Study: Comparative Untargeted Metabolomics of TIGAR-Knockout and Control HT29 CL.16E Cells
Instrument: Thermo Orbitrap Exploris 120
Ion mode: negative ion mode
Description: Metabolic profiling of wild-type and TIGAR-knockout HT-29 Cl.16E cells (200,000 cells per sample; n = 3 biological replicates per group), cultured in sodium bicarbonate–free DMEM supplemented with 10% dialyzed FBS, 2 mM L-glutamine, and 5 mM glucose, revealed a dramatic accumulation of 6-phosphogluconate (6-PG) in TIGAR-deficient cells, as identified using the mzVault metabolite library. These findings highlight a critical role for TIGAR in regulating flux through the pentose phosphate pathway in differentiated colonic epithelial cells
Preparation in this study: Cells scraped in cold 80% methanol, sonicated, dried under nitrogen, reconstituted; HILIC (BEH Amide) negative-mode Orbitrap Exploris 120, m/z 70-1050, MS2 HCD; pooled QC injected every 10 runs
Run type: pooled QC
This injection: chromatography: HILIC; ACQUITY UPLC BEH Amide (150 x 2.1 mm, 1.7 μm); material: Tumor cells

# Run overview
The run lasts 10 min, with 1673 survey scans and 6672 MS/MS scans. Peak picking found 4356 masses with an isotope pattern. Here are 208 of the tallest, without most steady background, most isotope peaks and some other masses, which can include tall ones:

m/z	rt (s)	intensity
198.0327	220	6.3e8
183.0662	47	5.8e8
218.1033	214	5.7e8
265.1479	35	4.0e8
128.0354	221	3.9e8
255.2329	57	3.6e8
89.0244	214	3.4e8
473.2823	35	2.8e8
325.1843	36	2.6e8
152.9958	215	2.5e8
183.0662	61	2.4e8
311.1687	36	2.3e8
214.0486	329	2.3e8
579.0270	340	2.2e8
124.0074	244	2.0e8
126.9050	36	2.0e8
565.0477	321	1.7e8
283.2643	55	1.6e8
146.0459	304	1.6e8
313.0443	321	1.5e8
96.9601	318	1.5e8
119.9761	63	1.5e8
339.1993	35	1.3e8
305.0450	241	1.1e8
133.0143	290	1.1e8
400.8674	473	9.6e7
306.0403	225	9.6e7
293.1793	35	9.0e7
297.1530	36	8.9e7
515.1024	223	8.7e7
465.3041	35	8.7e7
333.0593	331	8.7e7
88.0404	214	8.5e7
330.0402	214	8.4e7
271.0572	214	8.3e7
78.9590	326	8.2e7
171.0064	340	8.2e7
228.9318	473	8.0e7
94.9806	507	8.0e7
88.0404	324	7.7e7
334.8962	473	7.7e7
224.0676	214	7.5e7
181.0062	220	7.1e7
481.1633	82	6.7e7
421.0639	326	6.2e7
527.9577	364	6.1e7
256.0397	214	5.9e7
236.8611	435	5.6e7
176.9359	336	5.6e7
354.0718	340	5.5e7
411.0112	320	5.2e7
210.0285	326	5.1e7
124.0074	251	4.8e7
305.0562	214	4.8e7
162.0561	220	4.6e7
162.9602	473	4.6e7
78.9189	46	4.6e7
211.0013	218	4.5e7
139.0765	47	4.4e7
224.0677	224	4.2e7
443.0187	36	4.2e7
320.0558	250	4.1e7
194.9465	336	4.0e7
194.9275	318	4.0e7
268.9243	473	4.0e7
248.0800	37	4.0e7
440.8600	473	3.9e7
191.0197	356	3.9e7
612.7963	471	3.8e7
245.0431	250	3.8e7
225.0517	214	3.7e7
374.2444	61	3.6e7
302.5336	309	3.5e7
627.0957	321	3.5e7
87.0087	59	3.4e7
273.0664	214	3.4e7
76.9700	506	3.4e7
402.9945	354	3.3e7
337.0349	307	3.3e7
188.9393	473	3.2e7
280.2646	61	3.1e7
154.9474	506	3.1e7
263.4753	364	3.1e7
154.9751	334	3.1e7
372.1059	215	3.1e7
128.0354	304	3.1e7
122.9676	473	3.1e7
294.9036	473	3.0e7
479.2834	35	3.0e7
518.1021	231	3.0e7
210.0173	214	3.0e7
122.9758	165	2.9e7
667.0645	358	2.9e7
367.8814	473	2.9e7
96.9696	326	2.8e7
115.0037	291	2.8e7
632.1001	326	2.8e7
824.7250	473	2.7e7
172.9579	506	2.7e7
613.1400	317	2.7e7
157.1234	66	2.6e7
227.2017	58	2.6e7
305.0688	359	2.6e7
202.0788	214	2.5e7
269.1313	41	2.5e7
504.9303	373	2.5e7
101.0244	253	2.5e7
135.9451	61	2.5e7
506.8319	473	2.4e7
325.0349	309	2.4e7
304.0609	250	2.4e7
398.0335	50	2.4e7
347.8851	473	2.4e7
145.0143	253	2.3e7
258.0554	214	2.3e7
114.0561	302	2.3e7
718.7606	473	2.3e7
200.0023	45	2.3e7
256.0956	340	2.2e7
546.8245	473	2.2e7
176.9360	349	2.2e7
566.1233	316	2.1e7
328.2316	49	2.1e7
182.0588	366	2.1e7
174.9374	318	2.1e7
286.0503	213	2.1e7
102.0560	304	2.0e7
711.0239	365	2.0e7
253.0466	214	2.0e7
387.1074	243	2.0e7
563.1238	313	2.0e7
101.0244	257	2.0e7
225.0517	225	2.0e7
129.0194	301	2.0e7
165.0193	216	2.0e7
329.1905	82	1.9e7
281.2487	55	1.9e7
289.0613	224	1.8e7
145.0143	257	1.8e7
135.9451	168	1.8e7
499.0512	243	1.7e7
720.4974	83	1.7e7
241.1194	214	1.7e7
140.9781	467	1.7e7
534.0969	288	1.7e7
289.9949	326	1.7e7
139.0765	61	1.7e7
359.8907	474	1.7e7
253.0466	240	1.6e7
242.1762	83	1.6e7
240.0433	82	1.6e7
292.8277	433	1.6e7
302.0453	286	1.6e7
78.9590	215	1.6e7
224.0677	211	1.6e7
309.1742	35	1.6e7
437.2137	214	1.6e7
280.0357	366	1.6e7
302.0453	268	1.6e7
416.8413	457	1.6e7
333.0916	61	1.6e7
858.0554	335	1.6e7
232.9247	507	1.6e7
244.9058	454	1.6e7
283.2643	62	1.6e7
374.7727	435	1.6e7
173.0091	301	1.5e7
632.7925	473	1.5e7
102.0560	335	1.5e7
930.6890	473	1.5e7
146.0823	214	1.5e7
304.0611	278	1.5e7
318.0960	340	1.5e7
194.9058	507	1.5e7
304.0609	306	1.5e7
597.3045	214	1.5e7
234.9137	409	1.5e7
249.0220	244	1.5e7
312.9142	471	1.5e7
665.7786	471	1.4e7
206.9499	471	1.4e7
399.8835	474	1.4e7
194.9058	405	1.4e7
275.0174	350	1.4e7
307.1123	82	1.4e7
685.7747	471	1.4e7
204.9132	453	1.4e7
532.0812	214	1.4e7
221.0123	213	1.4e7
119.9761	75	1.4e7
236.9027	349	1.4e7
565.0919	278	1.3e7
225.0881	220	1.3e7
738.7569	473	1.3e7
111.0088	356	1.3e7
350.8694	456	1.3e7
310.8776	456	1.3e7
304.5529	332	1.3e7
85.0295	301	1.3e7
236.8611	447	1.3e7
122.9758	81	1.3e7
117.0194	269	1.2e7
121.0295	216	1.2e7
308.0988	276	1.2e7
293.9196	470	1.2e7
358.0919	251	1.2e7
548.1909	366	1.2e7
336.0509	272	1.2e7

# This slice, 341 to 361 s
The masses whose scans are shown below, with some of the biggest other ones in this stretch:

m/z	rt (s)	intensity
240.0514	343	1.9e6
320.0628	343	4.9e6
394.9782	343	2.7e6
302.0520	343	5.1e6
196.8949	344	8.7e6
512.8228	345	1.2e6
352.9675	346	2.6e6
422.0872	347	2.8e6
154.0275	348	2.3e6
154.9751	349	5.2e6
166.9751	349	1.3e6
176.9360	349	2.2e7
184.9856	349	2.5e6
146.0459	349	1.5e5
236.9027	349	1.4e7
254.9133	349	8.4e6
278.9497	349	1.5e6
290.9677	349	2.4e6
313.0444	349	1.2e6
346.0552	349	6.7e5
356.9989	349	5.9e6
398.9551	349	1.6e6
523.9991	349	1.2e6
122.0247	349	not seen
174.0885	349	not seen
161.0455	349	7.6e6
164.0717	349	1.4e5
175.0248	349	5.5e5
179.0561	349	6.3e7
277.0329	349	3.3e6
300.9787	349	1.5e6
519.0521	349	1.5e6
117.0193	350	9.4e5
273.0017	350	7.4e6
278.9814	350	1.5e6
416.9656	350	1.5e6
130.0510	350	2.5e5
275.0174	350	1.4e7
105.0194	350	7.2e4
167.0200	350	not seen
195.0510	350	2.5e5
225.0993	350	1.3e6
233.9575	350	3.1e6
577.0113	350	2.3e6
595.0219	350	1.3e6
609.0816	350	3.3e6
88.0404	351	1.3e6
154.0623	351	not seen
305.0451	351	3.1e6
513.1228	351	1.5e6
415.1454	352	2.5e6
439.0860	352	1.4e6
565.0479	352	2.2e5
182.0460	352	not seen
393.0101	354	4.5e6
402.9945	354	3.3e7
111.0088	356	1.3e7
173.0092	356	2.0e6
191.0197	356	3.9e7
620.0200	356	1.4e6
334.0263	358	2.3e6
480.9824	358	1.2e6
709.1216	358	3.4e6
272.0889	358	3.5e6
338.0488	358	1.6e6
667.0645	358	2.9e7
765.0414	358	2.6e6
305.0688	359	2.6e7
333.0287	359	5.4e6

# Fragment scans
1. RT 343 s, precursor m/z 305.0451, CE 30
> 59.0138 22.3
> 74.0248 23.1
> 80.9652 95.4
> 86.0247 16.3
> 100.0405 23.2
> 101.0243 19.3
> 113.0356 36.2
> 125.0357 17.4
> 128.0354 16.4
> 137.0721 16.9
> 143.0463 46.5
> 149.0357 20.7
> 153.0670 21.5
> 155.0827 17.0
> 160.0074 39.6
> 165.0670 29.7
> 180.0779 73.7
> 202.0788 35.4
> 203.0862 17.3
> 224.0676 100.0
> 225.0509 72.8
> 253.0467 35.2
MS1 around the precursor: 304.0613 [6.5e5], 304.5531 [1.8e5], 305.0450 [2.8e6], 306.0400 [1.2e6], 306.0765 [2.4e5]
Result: By mass alone: 155.0827 C7H11N2O2-, 153.0670 C7H9N2O2-, 143.0463 C5H7N2O3-, 137.0721 C7H9N2O-, 128.0354 C5H6NO3-, 125.0357 C5H5N2O2-, 113.0356 C4H5N2O2-, 101.0243 C4H5O3-, 100.0405 C4H6NO2-, 86.0247 C3H4NO2-, 74.0248 C2H4NO2-, 59.0138 C2H3O2-. Commonly read as 74.0248 (glycinate), though other structures fit.

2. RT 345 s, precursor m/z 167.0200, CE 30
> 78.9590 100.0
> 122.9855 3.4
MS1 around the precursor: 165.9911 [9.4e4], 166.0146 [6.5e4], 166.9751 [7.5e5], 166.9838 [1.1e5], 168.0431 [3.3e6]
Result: Likely inorganic or metal-containing ion.

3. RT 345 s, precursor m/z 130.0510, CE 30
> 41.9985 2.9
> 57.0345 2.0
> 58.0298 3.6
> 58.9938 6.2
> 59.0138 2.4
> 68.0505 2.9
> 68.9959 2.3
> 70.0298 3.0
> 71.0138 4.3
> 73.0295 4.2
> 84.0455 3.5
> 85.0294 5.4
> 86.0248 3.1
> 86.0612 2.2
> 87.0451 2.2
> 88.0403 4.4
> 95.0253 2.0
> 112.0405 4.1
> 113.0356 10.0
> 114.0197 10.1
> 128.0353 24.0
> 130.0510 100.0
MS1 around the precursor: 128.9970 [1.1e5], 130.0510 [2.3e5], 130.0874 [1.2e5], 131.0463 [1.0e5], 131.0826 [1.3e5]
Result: Composition C5H8NO3-; not identified further.
Peak formulas, by exact mass:
- m/z 41.9985 CNO-
- m/z 57.0345 C3H5O-
- m/z 58.0298 C2H4NO-
- m/z 59.0138 C2H3O2-
- m/z 68.0505 C4H6N-
- m/z 70.0298 C3H4NO-
- m/z 71.0138 C3H3O2-
- m/z 73.0295 C3H5O2-
- m/z 84.0455 C4H6NO-
- m/z 85.0294 C4H5O2-
- m/z 86.0248 C3H4NO2-
- m/z 86.0612 C4H8NO-
- m/z 87.0451 C4H7O2-
- m/z 88.0403 C3H6NO2-
- m/z 112.0405 C5H6NO2-
- m/z 114.0197 C4H4NO3-
- m/z 130.0510 C5H8NO3- precursor

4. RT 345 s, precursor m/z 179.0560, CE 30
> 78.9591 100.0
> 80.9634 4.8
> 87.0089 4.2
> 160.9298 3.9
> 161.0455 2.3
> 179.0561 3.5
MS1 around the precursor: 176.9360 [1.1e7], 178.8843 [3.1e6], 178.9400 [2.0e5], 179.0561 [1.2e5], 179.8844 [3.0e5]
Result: Ion formula probably C6H11O6-. Much of the strong signal is not assigned to this ion. The spectrum may be mixed.

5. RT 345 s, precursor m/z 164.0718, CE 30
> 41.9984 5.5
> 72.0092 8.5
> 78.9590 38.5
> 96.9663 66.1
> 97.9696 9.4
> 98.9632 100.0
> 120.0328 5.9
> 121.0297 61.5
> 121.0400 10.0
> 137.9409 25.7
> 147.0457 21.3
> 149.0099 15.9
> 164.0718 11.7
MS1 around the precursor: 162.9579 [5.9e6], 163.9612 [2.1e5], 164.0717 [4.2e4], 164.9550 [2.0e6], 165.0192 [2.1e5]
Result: Composition C9H10NO2-; not identified further. The spectrum may be mixed.

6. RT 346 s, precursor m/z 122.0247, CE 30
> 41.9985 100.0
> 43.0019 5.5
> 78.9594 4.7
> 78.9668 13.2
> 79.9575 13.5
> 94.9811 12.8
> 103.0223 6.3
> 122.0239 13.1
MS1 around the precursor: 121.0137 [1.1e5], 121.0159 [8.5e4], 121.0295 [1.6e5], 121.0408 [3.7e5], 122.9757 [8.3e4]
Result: C6H4NO2-; most likely C6H5NO2 as [M-H]-. No structure assigned.
Chance of each structure for C6H5NO2 [M-H]-:
- nicotinic acid, O=C(O)c1cccnc1 (15%)
- Isonicotinic acid, O=C(O)c1ccncc1 (12%)
- Picolinic acid, O=C(O)c1ccccn1 (5%)
- other (68%)
Peak formulas, by exact mass:
- m/z 41.9985 CNO-
- m/z 122.0239 C6H4NO2- precursor

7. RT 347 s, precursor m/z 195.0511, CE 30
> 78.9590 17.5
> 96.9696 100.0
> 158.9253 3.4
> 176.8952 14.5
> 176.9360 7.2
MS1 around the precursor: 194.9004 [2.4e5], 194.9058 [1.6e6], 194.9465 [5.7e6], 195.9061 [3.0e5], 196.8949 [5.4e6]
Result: Ion formula probably C6H11O7-. Much of the strong signal is not assigned to this ion. The spectrum may be mixed.

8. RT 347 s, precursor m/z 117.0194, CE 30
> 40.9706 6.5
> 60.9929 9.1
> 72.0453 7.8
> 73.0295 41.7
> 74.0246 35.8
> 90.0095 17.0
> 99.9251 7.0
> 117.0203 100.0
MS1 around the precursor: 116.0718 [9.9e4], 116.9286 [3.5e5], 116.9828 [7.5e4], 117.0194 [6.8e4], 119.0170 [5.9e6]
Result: Composition C4H5O4-; not identified further. The spectrum may be mixed.

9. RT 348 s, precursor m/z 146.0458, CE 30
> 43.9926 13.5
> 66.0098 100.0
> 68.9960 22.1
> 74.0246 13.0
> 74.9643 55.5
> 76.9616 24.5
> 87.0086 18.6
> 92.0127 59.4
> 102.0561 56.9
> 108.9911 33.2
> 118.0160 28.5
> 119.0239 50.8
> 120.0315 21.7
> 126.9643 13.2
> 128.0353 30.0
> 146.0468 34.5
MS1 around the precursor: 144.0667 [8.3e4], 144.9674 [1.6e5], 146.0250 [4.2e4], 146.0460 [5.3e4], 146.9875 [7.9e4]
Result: Composition C5H8NO4-; not identified further.

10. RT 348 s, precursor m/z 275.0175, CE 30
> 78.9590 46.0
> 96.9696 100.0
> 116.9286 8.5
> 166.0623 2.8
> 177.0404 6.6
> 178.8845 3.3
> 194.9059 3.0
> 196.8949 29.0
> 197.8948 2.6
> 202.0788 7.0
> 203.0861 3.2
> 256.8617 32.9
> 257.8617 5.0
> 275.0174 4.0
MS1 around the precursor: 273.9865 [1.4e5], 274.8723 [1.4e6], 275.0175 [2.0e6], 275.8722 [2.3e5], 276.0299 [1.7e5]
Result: Composition C6H12O10P-; not identified further.
Peak formulas, by exact mass:
- m/z 78.9590 O3P-
- m/z 96.9696 H2O4P-
- m/z 177.0404 C6H9O6-
- m/z 275.0174 C6H12O10P- precursor

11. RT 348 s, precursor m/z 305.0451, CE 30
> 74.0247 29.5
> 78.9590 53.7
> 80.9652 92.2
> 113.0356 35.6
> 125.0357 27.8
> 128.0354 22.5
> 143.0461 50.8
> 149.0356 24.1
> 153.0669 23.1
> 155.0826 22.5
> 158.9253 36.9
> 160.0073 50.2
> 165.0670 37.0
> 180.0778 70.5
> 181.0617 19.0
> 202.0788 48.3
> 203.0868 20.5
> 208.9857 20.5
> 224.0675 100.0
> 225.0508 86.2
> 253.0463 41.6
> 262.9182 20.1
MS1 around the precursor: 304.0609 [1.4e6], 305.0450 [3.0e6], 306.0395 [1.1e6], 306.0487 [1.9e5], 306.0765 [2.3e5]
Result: By mass alone: 155.0826 C7H11N2O2-, 153.0669 C7H9N2O2-, 143.0461 C5H7N2O3-, 128.0354 C5H6NO3-, 125.0357 C5H5N2O2-, 113.0356 C4H5N2O2-, 74.0247 C2H4NO2-. Commonly read as 74.0247 (glycinate), though other structures fit.

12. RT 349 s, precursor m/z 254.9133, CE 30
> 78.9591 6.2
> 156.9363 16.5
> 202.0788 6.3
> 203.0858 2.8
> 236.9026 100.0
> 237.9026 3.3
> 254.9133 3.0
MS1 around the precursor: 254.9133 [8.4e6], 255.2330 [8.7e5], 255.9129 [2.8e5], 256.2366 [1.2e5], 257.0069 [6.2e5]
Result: Likely inorganic or metal-containing ion.

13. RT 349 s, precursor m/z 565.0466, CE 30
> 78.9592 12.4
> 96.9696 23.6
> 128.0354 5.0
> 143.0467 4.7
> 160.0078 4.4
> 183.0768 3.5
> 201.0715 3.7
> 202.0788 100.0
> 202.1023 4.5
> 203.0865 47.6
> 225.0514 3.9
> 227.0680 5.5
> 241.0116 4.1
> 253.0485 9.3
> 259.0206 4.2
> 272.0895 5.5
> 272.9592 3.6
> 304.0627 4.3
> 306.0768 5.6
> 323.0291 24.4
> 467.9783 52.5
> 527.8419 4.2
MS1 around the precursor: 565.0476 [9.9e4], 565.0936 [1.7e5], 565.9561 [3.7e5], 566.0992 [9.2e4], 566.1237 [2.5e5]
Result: Ion formula probably C15H23N2O17P2-. The spectrum may be mixed.
Peak formulas, by exact mass:
- m/z 78.9592 O3P-
- m/z 96.9696 H2O4P-
- m/z 128.0354 C5H6NO3-
- m/z 143.0467 C5H7N2O3-
- m/z 241.0116 C6H10O8P-
- m/z 253.0485 C8H14O7P-
- m/z 259.0206 C8H7N2O8-
- m/z 272.0895 C8H19NO7P-
- m/z 323.0291 C9H12N2O9P-

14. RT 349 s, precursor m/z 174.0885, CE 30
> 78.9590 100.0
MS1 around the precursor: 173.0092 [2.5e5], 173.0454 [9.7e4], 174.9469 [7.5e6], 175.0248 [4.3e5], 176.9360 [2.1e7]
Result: Ion formula probably C6H12N3O3-. Much of the strong signal is not assigned to this ion.

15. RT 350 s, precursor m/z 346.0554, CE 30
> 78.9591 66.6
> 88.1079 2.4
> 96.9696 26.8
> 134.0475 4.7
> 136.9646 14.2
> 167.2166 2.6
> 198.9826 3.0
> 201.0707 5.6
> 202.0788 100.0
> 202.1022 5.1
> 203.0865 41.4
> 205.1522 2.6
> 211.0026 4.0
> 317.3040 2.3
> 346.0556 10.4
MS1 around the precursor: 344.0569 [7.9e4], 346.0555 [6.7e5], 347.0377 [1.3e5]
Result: Ion formula probably C10H13N5O7P-. Much of the strong signal is not assigned to this ion.

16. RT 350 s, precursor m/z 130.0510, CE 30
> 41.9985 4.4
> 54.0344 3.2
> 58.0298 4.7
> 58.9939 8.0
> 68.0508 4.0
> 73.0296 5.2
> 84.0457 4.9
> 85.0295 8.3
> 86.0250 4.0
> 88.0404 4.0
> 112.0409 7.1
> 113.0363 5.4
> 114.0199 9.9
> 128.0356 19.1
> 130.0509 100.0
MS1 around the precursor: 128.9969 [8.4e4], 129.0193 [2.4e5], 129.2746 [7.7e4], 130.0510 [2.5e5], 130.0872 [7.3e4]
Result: Composition C5H8NO3-; not identified further.
Peak formulas, by exact mass:
- m/z 41.9985 CNO-
- m/z 54.0344 C3H4N-
- m/z 58.0298 C2H4NO-
- m/z 68.0508 C4H6N-
- m/z 73.0296 C3H5O2-
- m/z 84.0457 C4H6NO-
- m/z 85.0295 C4H5O2-
- m/z 86.0250 C3H4NO2-
- m/z 88.0404 C3H6NO2-
- m/z 112.0409 C5H6NO2-
- m/z 114.0199 C4H4NO3-
- m/z 130.0509 C5H8NO3- precursor

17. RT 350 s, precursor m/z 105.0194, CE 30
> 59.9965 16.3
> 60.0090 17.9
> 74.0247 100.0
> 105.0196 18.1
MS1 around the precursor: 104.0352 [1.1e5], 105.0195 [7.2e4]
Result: Composition C3H5O4-; not identified further. This ion alone may not settle the call. Much of the strong signal is not assigned to this ion.

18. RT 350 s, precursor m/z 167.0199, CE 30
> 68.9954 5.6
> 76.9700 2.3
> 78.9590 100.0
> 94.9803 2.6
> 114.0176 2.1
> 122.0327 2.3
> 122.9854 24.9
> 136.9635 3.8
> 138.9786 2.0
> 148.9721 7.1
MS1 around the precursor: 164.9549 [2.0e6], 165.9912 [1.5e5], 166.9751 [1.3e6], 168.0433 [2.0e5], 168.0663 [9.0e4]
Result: Likely inorganic or metal-containing ion.

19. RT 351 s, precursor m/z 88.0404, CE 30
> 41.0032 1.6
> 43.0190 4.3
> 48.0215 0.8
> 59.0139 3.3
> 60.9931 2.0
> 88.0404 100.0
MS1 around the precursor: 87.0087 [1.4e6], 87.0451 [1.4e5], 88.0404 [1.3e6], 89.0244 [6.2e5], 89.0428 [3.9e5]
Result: Precursor loses CH3NO to 43.0190. By mass alone: 59.0139 C2H3O2-, 43.0190 C2H3O-, 41.0032 C2HO-.

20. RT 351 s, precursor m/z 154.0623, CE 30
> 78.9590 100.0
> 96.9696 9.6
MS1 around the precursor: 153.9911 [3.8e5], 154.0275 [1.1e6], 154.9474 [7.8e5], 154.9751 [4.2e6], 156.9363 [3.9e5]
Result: Ion formula probably C6H8N3O2-. Much of the strong signal is not assigned to this ion.

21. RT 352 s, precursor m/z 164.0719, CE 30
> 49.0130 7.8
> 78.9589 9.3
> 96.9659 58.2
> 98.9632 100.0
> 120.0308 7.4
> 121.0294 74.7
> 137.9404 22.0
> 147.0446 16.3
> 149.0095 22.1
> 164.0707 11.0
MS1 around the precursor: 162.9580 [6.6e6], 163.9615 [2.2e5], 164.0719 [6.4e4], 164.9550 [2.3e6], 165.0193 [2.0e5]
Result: Composition C9H10NO2-; not identified further. The spectrum may be mixed.

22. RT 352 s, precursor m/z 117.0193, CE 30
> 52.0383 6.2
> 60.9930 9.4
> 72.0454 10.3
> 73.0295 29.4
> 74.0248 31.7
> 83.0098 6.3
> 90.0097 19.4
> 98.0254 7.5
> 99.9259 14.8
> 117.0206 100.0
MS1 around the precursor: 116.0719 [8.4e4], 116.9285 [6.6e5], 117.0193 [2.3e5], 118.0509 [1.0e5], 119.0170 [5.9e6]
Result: Composition C4H5O4-; not identified further. The spectrum may be mixed.

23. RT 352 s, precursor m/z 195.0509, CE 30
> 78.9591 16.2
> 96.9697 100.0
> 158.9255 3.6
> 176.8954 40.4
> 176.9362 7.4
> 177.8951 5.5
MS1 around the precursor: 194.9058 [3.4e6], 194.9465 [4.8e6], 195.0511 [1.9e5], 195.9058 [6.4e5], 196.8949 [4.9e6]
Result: Ion formula probably C6H11O7-. Much of the strong signal is not assigned to this ion. The spectrum may be mixed.

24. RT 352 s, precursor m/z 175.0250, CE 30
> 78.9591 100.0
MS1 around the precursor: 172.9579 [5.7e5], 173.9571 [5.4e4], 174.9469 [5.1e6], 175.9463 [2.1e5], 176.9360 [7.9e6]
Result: Ion formula probably C6H7O6-. This ion alone may not settle the call. Much of the strong signal is not assigned to this ion. The spectrum may be mixed.

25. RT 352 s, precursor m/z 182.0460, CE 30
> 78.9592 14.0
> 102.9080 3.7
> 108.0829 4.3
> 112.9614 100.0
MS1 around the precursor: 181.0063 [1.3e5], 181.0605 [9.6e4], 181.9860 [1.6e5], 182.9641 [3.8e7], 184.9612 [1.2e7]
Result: Ion formula probably C8H8NO4-. Much of the strong signal is not assigned to this ion.

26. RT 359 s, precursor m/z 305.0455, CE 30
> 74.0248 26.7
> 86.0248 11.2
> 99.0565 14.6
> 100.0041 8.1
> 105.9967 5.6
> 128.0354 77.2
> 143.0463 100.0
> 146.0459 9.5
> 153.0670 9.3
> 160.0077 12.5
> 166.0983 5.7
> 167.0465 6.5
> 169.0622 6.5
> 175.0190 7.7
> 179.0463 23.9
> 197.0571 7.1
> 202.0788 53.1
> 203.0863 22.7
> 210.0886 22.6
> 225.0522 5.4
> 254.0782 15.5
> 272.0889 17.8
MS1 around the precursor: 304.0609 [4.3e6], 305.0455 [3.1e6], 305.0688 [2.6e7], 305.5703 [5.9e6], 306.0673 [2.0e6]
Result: By mass alone: 169.0622 C7H9N2O3-, 153.0670 C7H9N2O2-, 146.0459 C5H8NO4-, 143.0463 C5H7N2O3-, 128.0354 C5H6NO3-, 100.0041 C3H2NO3-, 99.0565 C4H7N2O-, 86.0248 C3H4NO2-, 74.0248 C2H4NO2-. Commonly read as 74.0248 (glycinate), though other structures fit. The spectrum may be mixed.

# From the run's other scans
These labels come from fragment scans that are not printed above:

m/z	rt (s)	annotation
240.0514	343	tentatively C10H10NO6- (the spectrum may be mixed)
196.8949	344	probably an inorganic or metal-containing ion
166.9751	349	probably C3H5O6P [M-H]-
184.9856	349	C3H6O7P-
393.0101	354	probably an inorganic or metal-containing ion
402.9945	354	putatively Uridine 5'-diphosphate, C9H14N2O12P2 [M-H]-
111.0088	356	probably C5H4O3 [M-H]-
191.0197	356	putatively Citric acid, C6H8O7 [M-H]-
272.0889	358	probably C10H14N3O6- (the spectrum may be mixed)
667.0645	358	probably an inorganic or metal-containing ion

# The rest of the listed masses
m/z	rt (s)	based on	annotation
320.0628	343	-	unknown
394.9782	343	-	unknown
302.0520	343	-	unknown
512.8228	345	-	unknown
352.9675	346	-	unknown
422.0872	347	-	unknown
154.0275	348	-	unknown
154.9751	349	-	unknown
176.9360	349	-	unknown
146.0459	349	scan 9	probably C5H8NO4-
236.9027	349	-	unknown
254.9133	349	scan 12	probably an inorganic or metal-containing ion
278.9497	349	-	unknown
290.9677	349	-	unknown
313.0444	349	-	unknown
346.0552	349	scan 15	tentatively C10H13N5O7P- (the spectrum may be mixed)
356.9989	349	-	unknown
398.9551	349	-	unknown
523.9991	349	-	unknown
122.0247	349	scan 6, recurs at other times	probably C6H5NO2 [M-H]- (not in the survey scan, so doubtful) (perhaps background, or a peak's tail)
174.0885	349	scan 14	tentatively C6H12N3O3- (the spectrum may be mixed) (not in the survey scan, so doubtful)
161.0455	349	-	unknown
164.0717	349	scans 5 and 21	probably C9H10NO2- (the spectrum may be mixed)
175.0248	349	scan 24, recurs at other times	tentatively C6H7O6- (the spectrum may be mixed) (perhaps background, or a peak's tail)
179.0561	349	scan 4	tentatively C6H11O6- (the spectrum may be mixed)
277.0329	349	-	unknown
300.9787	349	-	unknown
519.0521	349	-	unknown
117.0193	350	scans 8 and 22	probably C4H5O4- (the spectrum may be mixed)
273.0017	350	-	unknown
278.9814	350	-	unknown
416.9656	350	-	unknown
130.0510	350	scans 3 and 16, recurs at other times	C5H8NO3- (perhaps background, or a peak's tail)
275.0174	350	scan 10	C6H12O10P-
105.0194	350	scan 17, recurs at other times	probably C3H5O4- (the spectrum may be mixed) (perhaps background, or a peak's tail)
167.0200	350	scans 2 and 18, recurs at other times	probably an inorganic or metal-containing ion (not in the survey scan, so doubtful) (perhaps background, or a peak's tail)
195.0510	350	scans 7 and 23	tentatively C6H11O7- (the spectrum may be mixed)
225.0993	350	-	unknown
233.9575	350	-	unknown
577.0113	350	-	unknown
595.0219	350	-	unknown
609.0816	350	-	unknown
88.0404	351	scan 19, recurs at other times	unknown (perhaps background, or a peak's tail)
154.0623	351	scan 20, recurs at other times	tentatively C6H8N3O2- (the spectrum may be mixed) (not in the survey scan, so doubtful) (perhaps background, or a peak's tail)
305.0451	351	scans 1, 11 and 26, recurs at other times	unknown (perhaps background, or a peak's tail)
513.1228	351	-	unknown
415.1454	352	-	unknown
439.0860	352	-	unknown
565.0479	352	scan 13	tentatively C15H23N2O17P2- (the spectrum may be mixed)
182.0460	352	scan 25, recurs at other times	tentatively C8H8NO4- (the spectrum may be mixed) (not in the survey scan, so doubtful) (perhaps background, or a peak's tail)
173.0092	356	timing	probably [M-H-H2O]- of the molecule that gives 191.0197 (putatively Citric acid)
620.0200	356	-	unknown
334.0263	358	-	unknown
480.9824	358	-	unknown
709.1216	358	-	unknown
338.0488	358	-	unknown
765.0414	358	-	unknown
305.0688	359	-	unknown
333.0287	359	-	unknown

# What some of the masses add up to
- At 356 s, 2 masses probably come from one molecule, putatively Citric acid (C6H8O7): 191.0197 [M-H]- and 173.0092 [M-H-H2O]-.